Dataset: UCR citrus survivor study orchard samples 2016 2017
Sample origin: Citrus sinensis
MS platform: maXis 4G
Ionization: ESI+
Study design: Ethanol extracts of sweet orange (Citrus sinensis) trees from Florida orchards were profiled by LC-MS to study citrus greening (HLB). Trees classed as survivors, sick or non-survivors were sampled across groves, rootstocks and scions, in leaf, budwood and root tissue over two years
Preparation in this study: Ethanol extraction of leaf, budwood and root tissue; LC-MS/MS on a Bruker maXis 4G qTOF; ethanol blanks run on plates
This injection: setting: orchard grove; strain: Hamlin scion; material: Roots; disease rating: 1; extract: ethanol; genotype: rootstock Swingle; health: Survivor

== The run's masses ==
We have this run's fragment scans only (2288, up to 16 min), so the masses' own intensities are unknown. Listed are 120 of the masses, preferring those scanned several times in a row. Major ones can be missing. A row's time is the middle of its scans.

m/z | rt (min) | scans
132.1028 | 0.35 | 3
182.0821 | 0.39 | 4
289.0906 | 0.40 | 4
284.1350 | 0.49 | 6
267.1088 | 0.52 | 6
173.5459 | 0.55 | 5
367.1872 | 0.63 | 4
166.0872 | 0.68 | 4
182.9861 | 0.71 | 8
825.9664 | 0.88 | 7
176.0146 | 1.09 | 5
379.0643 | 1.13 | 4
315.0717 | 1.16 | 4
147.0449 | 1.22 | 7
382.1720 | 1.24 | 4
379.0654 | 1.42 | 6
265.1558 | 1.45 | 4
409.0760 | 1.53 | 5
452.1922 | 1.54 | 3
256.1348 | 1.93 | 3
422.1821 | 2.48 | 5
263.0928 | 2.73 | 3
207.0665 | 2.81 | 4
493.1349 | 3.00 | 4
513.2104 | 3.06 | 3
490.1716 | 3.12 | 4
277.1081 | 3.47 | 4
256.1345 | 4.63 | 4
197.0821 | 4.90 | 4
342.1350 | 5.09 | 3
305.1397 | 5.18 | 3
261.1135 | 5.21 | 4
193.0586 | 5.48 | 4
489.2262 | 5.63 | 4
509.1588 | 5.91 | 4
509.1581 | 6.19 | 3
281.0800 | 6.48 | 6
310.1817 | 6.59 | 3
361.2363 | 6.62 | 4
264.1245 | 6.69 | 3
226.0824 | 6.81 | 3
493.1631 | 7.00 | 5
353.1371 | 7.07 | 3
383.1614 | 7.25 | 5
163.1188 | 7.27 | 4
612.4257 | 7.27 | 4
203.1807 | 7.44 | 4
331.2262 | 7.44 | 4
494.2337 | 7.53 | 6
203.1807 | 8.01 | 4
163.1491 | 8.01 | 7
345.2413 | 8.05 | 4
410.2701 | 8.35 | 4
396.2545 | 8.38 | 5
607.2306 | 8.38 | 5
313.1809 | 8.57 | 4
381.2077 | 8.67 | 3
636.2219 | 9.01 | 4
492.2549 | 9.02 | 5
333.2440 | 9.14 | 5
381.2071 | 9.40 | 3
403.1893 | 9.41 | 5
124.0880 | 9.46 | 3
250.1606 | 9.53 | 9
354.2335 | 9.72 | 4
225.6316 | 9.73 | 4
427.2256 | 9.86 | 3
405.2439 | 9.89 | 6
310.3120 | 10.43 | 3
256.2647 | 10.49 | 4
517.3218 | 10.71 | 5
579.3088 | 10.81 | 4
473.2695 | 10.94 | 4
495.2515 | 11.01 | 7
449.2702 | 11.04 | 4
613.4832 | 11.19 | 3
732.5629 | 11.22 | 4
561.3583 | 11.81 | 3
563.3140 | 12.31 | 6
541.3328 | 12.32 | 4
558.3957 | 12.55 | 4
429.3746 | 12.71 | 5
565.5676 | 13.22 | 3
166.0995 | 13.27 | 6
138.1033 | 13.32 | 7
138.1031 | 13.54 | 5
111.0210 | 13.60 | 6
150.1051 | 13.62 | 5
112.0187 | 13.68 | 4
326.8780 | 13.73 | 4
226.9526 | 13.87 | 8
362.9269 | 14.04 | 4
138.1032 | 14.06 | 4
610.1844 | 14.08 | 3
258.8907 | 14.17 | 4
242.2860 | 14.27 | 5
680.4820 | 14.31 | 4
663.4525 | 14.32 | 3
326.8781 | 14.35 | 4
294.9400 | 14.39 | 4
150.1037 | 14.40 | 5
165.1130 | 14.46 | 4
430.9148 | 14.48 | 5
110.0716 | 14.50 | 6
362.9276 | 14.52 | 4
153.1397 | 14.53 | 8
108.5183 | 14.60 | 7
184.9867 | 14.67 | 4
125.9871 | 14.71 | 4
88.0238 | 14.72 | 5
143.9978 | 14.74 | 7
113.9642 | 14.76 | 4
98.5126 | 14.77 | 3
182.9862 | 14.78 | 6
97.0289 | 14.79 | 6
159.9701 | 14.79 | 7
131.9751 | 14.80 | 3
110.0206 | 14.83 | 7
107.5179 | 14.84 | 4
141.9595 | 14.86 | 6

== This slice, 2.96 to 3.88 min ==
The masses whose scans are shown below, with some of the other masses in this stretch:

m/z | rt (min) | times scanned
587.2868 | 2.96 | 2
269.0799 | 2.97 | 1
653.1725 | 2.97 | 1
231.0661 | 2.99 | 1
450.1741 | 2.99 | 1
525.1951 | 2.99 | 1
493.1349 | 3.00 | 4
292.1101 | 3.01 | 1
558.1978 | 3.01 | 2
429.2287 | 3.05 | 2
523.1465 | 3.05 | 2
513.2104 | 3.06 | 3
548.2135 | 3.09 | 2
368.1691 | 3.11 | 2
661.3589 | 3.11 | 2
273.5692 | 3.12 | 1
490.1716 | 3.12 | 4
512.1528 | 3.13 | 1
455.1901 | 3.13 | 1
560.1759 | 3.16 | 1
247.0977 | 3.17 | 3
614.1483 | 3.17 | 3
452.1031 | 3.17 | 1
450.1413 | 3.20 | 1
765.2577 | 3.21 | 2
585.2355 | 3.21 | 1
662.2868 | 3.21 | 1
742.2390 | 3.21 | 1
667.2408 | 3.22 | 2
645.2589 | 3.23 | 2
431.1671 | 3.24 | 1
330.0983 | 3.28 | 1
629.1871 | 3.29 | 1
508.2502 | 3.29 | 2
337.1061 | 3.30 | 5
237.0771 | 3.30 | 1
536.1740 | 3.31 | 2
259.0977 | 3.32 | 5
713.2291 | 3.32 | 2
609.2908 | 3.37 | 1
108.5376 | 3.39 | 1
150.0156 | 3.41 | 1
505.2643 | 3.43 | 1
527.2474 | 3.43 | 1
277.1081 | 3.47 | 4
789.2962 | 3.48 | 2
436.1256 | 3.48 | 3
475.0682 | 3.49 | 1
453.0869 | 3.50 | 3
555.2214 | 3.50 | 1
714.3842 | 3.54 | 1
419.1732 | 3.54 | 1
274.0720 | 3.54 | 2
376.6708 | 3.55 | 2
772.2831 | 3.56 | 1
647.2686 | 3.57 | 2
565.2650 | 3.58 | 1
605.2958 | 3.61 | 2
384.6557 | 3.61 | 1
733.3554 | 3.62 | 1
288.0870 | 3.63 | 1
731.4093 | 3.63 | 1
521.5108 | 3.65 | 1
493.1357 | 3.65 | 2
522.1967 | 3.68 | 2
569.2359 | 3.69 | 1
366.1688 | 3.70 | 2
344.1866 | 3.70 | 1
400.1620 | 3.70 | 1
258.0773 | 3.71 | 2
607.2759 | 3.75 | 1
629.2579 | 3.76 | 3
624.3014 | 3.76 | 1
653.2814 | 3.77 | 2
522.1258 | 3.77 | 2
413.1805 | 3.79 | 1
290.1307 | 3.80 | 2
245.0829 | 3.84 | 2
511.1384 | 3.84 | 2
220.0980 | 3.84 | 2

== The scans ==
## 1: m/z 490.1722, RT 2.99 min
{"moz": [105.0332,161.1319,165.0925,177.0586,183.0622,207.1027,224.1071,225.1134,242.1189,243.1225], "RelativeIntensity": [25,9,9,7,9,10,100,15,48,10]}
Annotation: Ion C24H28NO10+, likely [M+H]+ of C24H27NO10; structure open. A better scan would help confirm this. Confidence 0.72.
Possible structures for C24H27NO10 [M+H]+ (probability): O=C(O)CC(=O)OCC1OC(OC(CNC(=O)c2ccccc2)c2ccccc2)C(O)C(O)C1O (in silico) (14%); other (86%)
Peaks: 105.0332 = C7H5O+; 161.1319 = C12H17+; 207.1027 = C12H15O3+; 224.1071 = C15H14NO+; 242.1189 = C15H16NO2+

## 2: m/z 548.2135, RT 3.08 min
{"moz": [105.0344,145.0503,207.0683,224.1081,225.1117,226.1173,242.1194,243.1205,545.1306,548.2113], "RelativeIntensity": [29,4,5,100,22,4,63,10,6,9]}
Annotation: Best ion formula, uncertain: C27H34NO11+. A better scan would help confirm this. Confidence 0.80.
Possible structures for C27H33NO11 [M+H]+ (probability): C=Cc1ccc(C=Nc2ccc(OC3OC(CO)C(OC4OC(CO)C(O)C(O)C4O)C(O)C3O)cc2)cc1 (12%); other (88%)
Peaks: 105.0344 = C7H5O+; 145.0503 = C6H9O4+; 224.1081 = C15H14NO+; 242.1194 = C15H16NO2+; 548.2113 = precursor

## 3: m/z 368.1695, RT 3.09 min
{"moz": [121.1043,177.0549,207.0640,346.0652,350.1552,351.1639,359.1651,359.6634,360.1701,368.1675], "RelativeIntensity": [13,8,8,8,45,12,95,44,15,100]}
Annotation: No annotation.

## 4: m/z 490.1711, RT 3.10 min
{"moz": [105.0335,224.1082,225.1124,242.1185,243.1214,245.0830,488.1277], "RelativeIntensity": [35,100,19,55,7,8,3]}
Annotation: Ion C24H28NO10+, likely [M+H]+ of C24H27NO10; structure open. Confidence 0.77.
Possible structures for C24H27NO10 [M+H]+ (probability): O=C(O)CC(=O)OCC1OC(OC(CNC(=O)c2ccccc2)c2ccccc2)C(O)C(O)C1O (in silico) (19%); other (81%)
Peaks: 105.0335 = C7H5O+; 224.1082 = C15H14NO+; 242.1185 = C15H16NO2+

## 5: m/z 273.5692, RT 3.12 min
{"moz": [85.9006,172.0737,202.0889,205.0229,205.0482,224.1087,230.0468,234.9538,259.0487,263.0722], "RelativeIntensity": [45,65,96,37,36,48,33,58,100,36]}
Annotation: Unassigned.

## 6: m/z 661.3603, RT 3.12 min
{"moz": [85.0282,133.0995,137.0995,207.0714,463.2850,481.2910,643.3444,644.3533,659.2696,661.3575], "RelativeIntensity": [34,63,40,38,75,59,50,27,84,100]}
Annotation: Best ion formula, uncertain: C36H53O11+. A better scan would help confirm this.

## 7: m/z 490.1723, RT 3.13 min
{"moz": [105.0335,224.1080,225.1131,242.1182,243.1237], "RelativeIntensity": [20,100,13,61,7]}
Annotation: Best ion formula, uncertain: C24H28NO10+. Confidence 0.77.
Peaks: 105.0335 = C7H5O+; 224.1080 = C15H14NO+; 242.1182 = C15H16NO2+

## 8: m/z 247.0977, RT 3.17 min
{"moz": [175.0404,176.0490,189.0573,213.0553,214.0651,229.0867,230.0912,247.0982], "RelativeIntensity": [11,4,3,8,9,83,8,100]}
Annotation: Best ion formula, uncertain: C14H15O4+. A better scan would help confirm this. Confidence 0.80.
Possible structures for C14H14O4 [M+H]+ (probability): Marmesin, CC(C)(O)C1Cc2cc3ccc(=O)oc3cc2O1 (18%); CC1(C)Oc2ccc3ccc(=O)oc3c2CC1O (12%); Aegelinol, CC1(C)Oc2cc3oc(=O)ccc3cc2CC1O (12%); other (58%)
Peaks: 213.0553 = C13H9O3+; 229.0867 = C14H13O3+ (loss of H2O); 247.0982 = precursor

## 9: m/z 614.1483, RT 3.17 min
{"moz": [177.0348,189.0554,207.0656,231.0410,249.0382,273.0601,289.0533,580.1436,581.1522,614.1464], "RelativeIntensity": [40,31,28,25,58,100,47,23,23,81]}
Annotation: Tentative formulas, best first: C27H29NNaO14+, score 0.10.

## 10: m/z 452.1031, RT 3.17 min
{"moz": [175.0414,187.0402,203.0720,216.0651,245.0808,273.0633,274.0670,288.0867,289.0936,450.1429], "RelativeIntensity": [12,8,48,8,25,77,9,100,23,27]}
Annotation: Tentative formulas, best first: C17H26NO9S2+, score 0.27; C20H24NO7P2+, score 0.23.

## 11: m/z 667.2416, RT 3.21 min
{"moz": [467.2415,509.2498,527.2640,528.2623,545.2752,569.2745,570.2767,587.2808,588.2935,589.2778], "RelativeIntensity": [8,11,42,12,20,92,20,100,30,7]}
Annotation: Best ion formula, uncertain: C30H44NaO13S+. A better scan would help confirm this. Confidence 0.75.
Peaks: 545.2752 = C28H42NaO9+; 569.2745 = C30H42NaO9+ (loss of H2O4S); 587.2808 = C30H44NaO10+ (loss of SO3)

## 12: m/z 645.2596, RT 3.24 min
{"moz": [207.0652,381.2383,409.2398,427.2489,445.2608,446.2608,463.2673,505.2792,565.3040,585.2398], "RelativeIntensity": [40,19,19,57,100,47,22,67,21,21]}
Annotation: Ion C30H45O13S+, likely [M+H]+ of C30H44O13S; structure open. A better scan would help confirm this. Confidence 0.77.
Peaks: 207.0652 = C11H11O4+; 463.2673 = C26H39O7+; 565.3040 = C30H45O10+ (loss of SO3); 585.2398 = C28H41O11S+ (loss of C2H4O2)

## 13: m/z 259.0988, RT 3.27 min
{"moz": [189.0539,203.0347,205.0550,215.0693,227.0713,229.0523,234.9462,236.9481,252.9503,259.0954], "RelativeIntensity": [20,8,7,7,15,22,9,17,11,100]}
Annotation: Ion formula C15H15O4+; adduct and structure open. A better scan would help confirm this.

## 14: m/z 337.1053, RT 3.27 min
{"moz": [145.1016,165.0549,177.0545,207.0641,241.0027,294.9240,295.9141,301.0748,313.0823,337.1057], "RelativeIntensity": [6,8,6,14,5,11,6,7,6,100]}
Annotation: Best ion formula, uncertain: C20H17O5+. A better scan would help confirm this.

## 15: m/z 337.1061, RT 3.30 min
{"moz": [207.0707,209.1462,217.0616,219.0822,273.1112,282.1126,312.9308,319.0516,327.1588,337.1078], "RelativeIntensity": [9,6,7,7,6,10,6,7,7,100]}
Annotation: Best ion formula, uncertain: C20H17O5+. A better scan would help confirm this.

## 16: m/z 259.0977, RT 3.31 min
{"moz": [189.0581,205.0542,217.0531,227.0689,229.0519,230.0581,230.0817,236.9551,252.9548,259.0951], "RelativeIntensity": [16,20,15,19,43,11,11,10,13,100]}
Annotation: Best ion formula, uncertain: C15H15O4+.

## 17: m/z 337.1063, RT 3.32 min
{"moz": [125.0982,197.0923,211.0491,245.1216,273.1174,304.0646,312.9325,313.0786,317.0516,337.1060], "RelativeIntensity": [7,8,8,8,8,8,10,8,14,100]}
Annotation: Best ion formula, uncertain: C20H17O5+. A better scan would help confirm this.

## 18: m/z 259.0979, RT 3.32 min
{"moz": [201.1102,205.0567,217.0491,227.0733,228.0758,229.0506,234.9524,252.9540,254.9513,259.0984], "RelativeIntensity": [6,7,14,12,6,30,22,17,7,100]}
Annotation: Ion formula C15H15O4+; adduct and structure open. A better scan would help confirm this.

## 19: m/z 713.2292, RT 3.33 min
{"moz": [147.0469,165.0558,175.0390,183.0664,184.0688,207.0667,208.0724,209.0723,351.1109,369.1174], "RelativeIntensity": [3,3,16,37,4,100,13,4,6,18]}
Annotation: Ion formula C32H41O18+; adduct and structure open. Confidence 0.96.
Peaks: 175.0390 = C10H7O3+; 183.0664 = C9H11O4+; 207.0667 = C11H11O4+; 351.1109 = C10H23O13+; 369.1174 = C17H21O9+

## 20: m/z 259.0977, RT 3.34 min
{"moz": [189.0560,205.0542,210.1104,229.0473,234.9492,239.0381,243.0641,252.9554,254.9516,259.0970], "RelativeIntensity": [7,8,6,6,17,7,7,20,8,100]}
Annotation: Ion formula C15H15O4+; adduct and structure open. A better scan would help confirm this.

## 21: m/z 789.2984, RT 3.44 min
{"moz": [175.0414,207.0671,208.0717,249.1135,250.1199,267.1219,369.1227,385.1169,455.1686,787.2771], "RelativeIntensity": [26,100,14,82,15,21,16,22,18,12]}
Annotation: Best ion formula, uncertain: C39H49O17+.

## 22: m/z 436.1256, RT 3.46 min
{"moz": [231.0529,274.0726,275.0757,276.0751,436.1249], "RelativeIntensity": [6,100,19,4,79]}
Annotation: Ion C20H22NO10+, likely [M+H]+ of C20H21NO10; structure open. Confidence 0.91.
Peaks: 274.0726 = C14H12NO5+; 436.1249 = precursor

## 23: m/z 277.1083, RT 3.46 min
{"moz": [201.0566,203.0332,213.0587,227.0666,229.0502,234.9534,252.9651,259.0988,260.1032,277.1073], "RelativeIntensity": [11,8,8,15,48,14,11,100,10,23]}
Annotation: Ion formula C15H17O5+; adduct and structure open. A better scan would help confirm this.

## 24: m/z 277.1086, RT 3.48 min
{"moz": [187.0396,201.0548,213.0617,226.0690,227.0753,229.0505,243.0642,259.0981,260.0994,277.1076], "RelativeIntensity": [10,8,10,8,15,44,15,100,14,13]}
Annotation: Ion C15H17O5+, likely [M+H]+ of C15H16O5; structure open. A better scan would help confirm this. Confidence 0.74.
Peaks: 187.0396 = C11H7O3+ (loss of C4H10O2); 201.0548 = C12H9O3+ (loss of C3H8O2); 229.0505 = C13H9O4+; 243.0642 = C14H11O4+; 259.0981 = C15H15O4+ (loss of H2O); 277.1076 = precursor

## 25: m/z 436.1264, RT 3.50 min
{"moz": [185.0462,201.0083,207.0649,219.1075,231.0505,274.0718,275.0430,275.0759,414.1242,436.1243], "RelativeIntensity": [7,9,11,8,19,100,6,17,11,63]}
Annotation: Ion C20H22NO10+, likely [M+H]+ of C20H21NO10; structure open. A better scan would help confirm this. Confidence 0.81.
Peaks: 207.0649 = C11H11O4+; 231.0505 = C9H11O7+; 274.0718 = C14H12NO5+; 436.1243 = precursor

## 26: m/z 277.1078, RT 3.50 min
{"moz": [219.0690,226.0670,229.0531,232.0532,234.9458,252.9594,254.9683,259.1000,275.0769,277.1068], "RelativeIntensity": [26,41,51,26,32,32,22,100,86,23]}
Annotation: Ion formula C15H17O5+; adduct and structure open. A better scan would help confirm this. Much of the strong signal is not assigned to this ion.

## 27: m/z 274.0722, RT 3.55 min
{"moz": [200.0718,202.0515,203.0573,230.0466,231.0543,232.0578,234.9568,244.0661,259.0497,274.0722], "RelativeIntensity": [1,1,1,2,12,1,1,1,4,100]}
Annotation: Ion formula C14H12NO5+; adduct and structure open. A better scan would help confirm this. Confidence 0.95.
Peaks: 200.0718 = C12H10NO2+ (loss of C2H2O3); 274.0722 = precursor

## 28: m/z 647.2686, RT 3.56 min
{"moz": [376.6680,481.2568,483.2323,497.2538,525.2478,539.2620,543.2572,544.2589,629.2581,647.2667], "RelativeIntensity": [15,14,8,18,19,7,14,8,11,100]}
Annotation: Best ion formula, uncertain: C31H44NaO13+. Confidence 0.73.
Peaks: 483.2323 = C26H36NaO7+; 539.2620 = C29H40NaO8+; 629.2581 = C31H42NaO12+ (loss of H2O); 647.2667 = precursor

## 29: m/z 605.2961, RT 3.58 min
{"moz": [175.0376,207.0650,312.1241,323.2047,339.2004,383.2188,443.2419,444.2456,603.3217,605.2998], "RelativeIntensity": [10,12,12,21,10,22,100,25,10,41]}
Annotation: Best ion formula, uncertain: C32H45O11+. A better scan would help confirm this. Confidence 0.72.
Possible structures for C32H44O11 [M+H]+ (probability): CC(=O)OC1C(c2ccc(=O)oc2)C2(C)CCC3C(CCC4CC(OC5OC(CO)C(O)C(O)C5O)CCC43C)C23OC13 (14%); CC(=O)OC1CC2(O)C3CCC4=CC(OC5OC(CO)C(O)C(O)C5O)CCC4(C)C3CCC2(C)C1c1ccc(=O)oc1 (4%); other (82%)
Peaks: 175.0376 = C10H7O3+; 207.0650 = C11H11O4+; 323.2047 = C15H31O7+; 339.2004 = C15H31O8+; 383.2188 = C24H31O4+; 443.2419 = C26H35O6+; 605.2998 = precursor

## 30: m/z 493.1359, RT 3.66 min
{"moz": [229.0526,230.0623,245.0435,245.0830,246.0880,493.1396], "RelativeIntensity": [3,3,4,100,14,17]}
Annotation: Best ion formula, uncertain: C23H25O12+. A better scan would help confirm this.

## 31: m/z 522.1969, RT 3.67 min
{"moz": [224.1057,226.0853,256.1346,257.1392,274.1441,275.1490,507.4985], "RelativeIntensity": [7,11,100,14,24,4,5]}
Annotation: Ion C25H32NO11+, likely [M+H]+ of C25H31NO11; structure open. Confidence 0.77.
Possible structures for C25H31NO11 [M+H]+ (probability): COc1c(C=CC(C)(C)OC2OC(COC(=O)CC(=O)O)C(O)C(O)C2O)c(=O)n(C)c2ccccc12 (in silico) (14%); other (86%)
Peaks: 224.1057 = C15H14NO+; 226.0853 = C14H12NO2+; 256.1346 = C16H18NO2+; 274.1441 = C16H20NO3+

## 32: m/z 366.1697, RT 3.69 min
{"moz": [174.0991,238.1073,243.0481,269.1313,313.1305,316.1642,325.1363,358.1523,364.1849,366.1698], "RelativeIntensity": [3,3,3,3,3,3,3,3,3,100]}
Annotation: Best ion formula, uncertain: C20H25NNaO4+. This ion alone may not settle the call.

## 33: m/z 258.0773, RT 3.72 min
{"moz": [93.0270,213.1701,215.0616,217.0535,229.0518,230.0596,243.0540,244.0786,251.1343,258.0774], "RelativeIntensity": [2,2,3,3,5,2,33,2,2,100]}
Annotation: Best ion formula, uncertain: C14H12NO4+. A better scan would help confirm this. Confidence 0.83.

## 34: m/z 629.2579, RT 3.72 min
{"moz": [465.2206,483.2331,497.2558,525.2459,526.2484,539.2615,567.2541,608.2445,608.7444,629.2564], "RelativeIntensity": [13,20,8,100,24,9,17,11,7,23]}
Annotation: Best ion formula, uncertain: C31H42NaO12+. A better scan would help confirm this. Confidence 0.81.
Peaks: 465.2206 = C26H34NaO6+; 497.2558 = C29H37O7+; 567.2541 = C30H40NaO9+ (loss of CH2O3); 629.2564 = precursor

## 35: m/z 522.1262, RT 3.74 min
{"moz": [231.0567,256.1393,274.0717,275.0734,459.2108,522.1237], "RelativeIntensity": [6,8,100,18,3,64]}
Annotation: Tentative formulas, best first: C23H24NO13+, score 0.35.

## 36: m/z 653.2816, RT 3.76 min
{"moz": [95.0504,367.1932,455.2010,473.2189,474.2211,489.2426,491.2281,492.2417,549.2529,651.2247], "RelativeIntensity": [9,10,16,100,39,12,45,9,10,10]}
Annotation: Level 4: C36H39F3N2O6 | [M+H]+.
Peaks: 473.2189 = C30H28F3N2+

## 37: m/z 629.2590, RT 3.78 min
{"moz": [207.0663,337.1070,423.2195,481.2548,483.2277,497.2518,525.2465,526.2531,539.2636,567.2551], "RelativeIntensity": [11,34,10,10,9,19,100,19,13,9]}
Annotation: Best ion formula, uncertain: C31H42NaO12+. A better scan would help confirm this. Confidence 0.81.
Peaks: 207.0663 = C11H11O4+; 567.2551 = C30H40NaO9+ (loss of CH2O3)

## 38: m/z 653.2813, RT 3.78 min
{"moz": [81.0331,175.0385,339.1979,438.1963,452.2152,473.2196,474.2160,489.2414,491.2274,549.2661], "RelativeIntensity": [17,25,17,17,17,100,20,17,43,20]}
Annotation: Losses from the precursor: C6H10O5 to 491.2274, C6H12O6 to 473.2196.

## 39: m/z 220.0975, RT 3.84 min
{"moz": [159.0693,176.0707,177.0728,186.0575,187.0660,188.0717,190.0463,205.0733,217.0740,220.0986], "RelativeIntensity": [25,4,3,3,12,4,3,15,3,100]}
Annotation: Ion formula C12H14NO3+; adduct and structure open. A better scan would help confirm this.

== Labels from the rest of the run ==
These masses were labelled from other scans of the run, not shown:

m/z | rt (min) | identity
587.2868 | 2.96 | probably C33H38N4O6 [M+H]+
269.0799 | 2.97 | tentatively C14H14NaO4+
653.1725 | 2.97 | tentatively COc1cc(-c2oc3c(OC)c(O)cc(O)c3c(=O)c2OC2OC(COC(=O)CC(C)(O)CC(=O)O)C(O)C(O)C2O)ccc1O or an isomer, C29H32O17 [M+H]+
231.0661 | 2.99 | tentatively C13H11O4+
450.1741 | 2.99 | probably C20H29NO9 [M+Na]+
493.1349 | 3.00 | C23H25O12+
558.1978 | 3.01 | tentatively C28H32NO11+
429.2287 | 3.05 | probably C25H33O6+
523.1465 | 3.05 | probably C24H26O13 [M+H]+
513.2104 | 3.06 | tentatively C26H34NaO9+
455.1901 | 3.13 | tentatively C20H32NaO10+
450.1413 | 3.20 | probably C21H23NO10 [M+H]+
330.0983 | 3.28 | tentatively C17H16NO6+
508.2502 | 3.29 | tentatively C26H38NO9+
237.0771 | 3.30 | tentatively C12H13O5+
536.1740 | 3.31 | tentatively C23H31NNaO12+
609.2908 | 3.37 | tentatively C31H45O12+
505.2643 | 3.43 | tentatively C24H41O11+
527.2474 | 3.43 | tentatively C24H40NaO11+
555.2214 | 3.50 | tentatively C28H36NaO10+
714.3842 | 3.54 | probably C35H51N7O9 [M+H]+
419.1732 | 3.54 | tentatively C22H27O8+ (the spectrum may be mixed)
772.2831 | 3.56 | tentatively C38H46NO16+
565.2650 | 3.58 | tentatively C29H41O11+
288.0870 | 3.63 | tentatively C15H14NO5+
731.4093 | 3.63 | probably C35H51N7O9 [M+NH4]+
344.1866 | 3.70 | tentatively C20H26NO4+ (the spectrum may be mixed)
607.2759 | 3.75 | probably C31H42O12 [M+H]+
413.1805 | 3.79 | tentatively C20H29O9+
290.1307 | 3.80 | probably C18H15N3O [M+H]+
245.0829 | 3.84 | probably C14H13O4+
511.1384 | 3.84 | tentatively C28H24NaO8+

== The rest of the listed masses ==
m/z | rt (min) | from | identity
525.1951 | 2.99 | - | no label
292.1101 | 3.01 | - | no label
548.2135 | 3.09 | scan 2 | tentatively C27H34NO11+
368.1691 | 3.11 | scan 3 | no label
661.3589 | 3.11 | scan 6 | tentatively C36H53O11+
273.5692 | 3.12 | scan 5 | no label
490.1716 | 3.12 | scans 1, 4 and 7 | probably C24H27NO10 [M+H]+
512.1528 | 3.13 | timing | probably [M+Na]+ of the molecule that gives 490.1716 (C24H27NO10)
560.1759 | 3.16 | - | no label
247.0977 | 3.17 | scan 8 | tentatively C14H15O4+
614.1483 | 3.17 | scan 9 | no label
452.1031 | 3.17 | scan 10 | no label
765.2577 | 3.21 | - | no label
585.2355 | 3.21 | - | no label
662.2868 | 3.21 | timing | probably [M+NH4]+ of the molecule that gives 645.2589 (C30H44O13S)
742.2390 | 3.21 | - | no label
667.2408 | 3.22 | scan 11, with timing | probably [M+Na]+ of the molecule that gives 645.2589 (C30H44O13S)
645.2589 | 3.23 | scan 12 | probably C30H44O13S [M+H]+
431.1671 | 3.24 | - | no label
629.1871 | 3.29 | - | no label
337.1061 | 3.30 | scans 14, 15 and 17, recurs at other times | tentatively C20H17O5+ (perhaps background, or a peak's tail)
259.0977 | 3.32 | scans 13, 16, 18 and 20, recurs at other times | probably C15H15O4+ (perhaps background, or a peak's tail)
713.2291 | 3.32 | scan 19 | C32H41O18+
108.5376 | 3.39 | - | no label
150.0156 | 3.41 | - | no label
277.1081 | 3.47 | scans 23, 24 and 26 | probably C15H16O5 [M+H]+
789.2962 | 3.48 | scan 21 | tentatively C39H49O17+
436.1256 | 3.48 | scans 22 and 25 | probably C20H21NO10 [M+H]+
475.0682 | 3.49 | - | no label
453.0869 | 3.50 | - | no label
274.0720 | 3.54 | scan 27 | probably C14H12NO5+
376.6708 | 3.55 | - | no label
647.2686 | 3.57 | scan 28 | tentatively C31H44NaO13+
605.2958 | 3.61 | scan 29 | tentatively C32H45O11+
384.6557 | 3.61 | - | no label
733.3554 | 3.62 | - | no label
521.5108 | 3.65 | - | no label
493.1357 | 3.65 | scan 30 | tentatively C23H25O12+
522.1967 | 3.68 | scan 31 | probably C25H31NO11 [M+H]+
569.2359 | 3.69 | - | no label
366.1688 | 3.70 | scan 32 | tentatively C20H25NNaO4+
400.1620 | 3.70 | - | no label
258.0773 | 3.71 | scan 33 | tentatively C14H12NO4+
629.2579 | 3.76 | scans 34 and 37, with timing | probably [M+Na]+ of the molecule that gives 607.2759 (C31H42O12)
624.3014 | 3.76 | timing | probably [M+NH4]+ of the molecule that gives 607.2759 (C31H42O12)
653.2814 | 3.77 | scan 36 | probably C36H39F3N2O6 [M+H]+
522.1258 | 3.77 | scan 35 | no label
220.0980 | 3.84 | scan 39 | probably C12H14NO3+

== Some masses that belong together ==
- At 3.12 min, 2 masses probably come from one molecule, C24H27NO10: 490.1716 [M+H]+ and 512.1528 [M+Na]+.
- At 3.23 min, 3 masses probably come from one molecule, C30H44O13S: 645.2589 [M+H]+, 667.2408 [M+Na]+ and 662.2868 [M+NH4]+.
- At 3.75 min, 3 masses probably come from one molecule, C31H42O12: 607.2759 [M+H]+, 629.2579 [M+Na]+ and 624.3014 [M+NH4]+.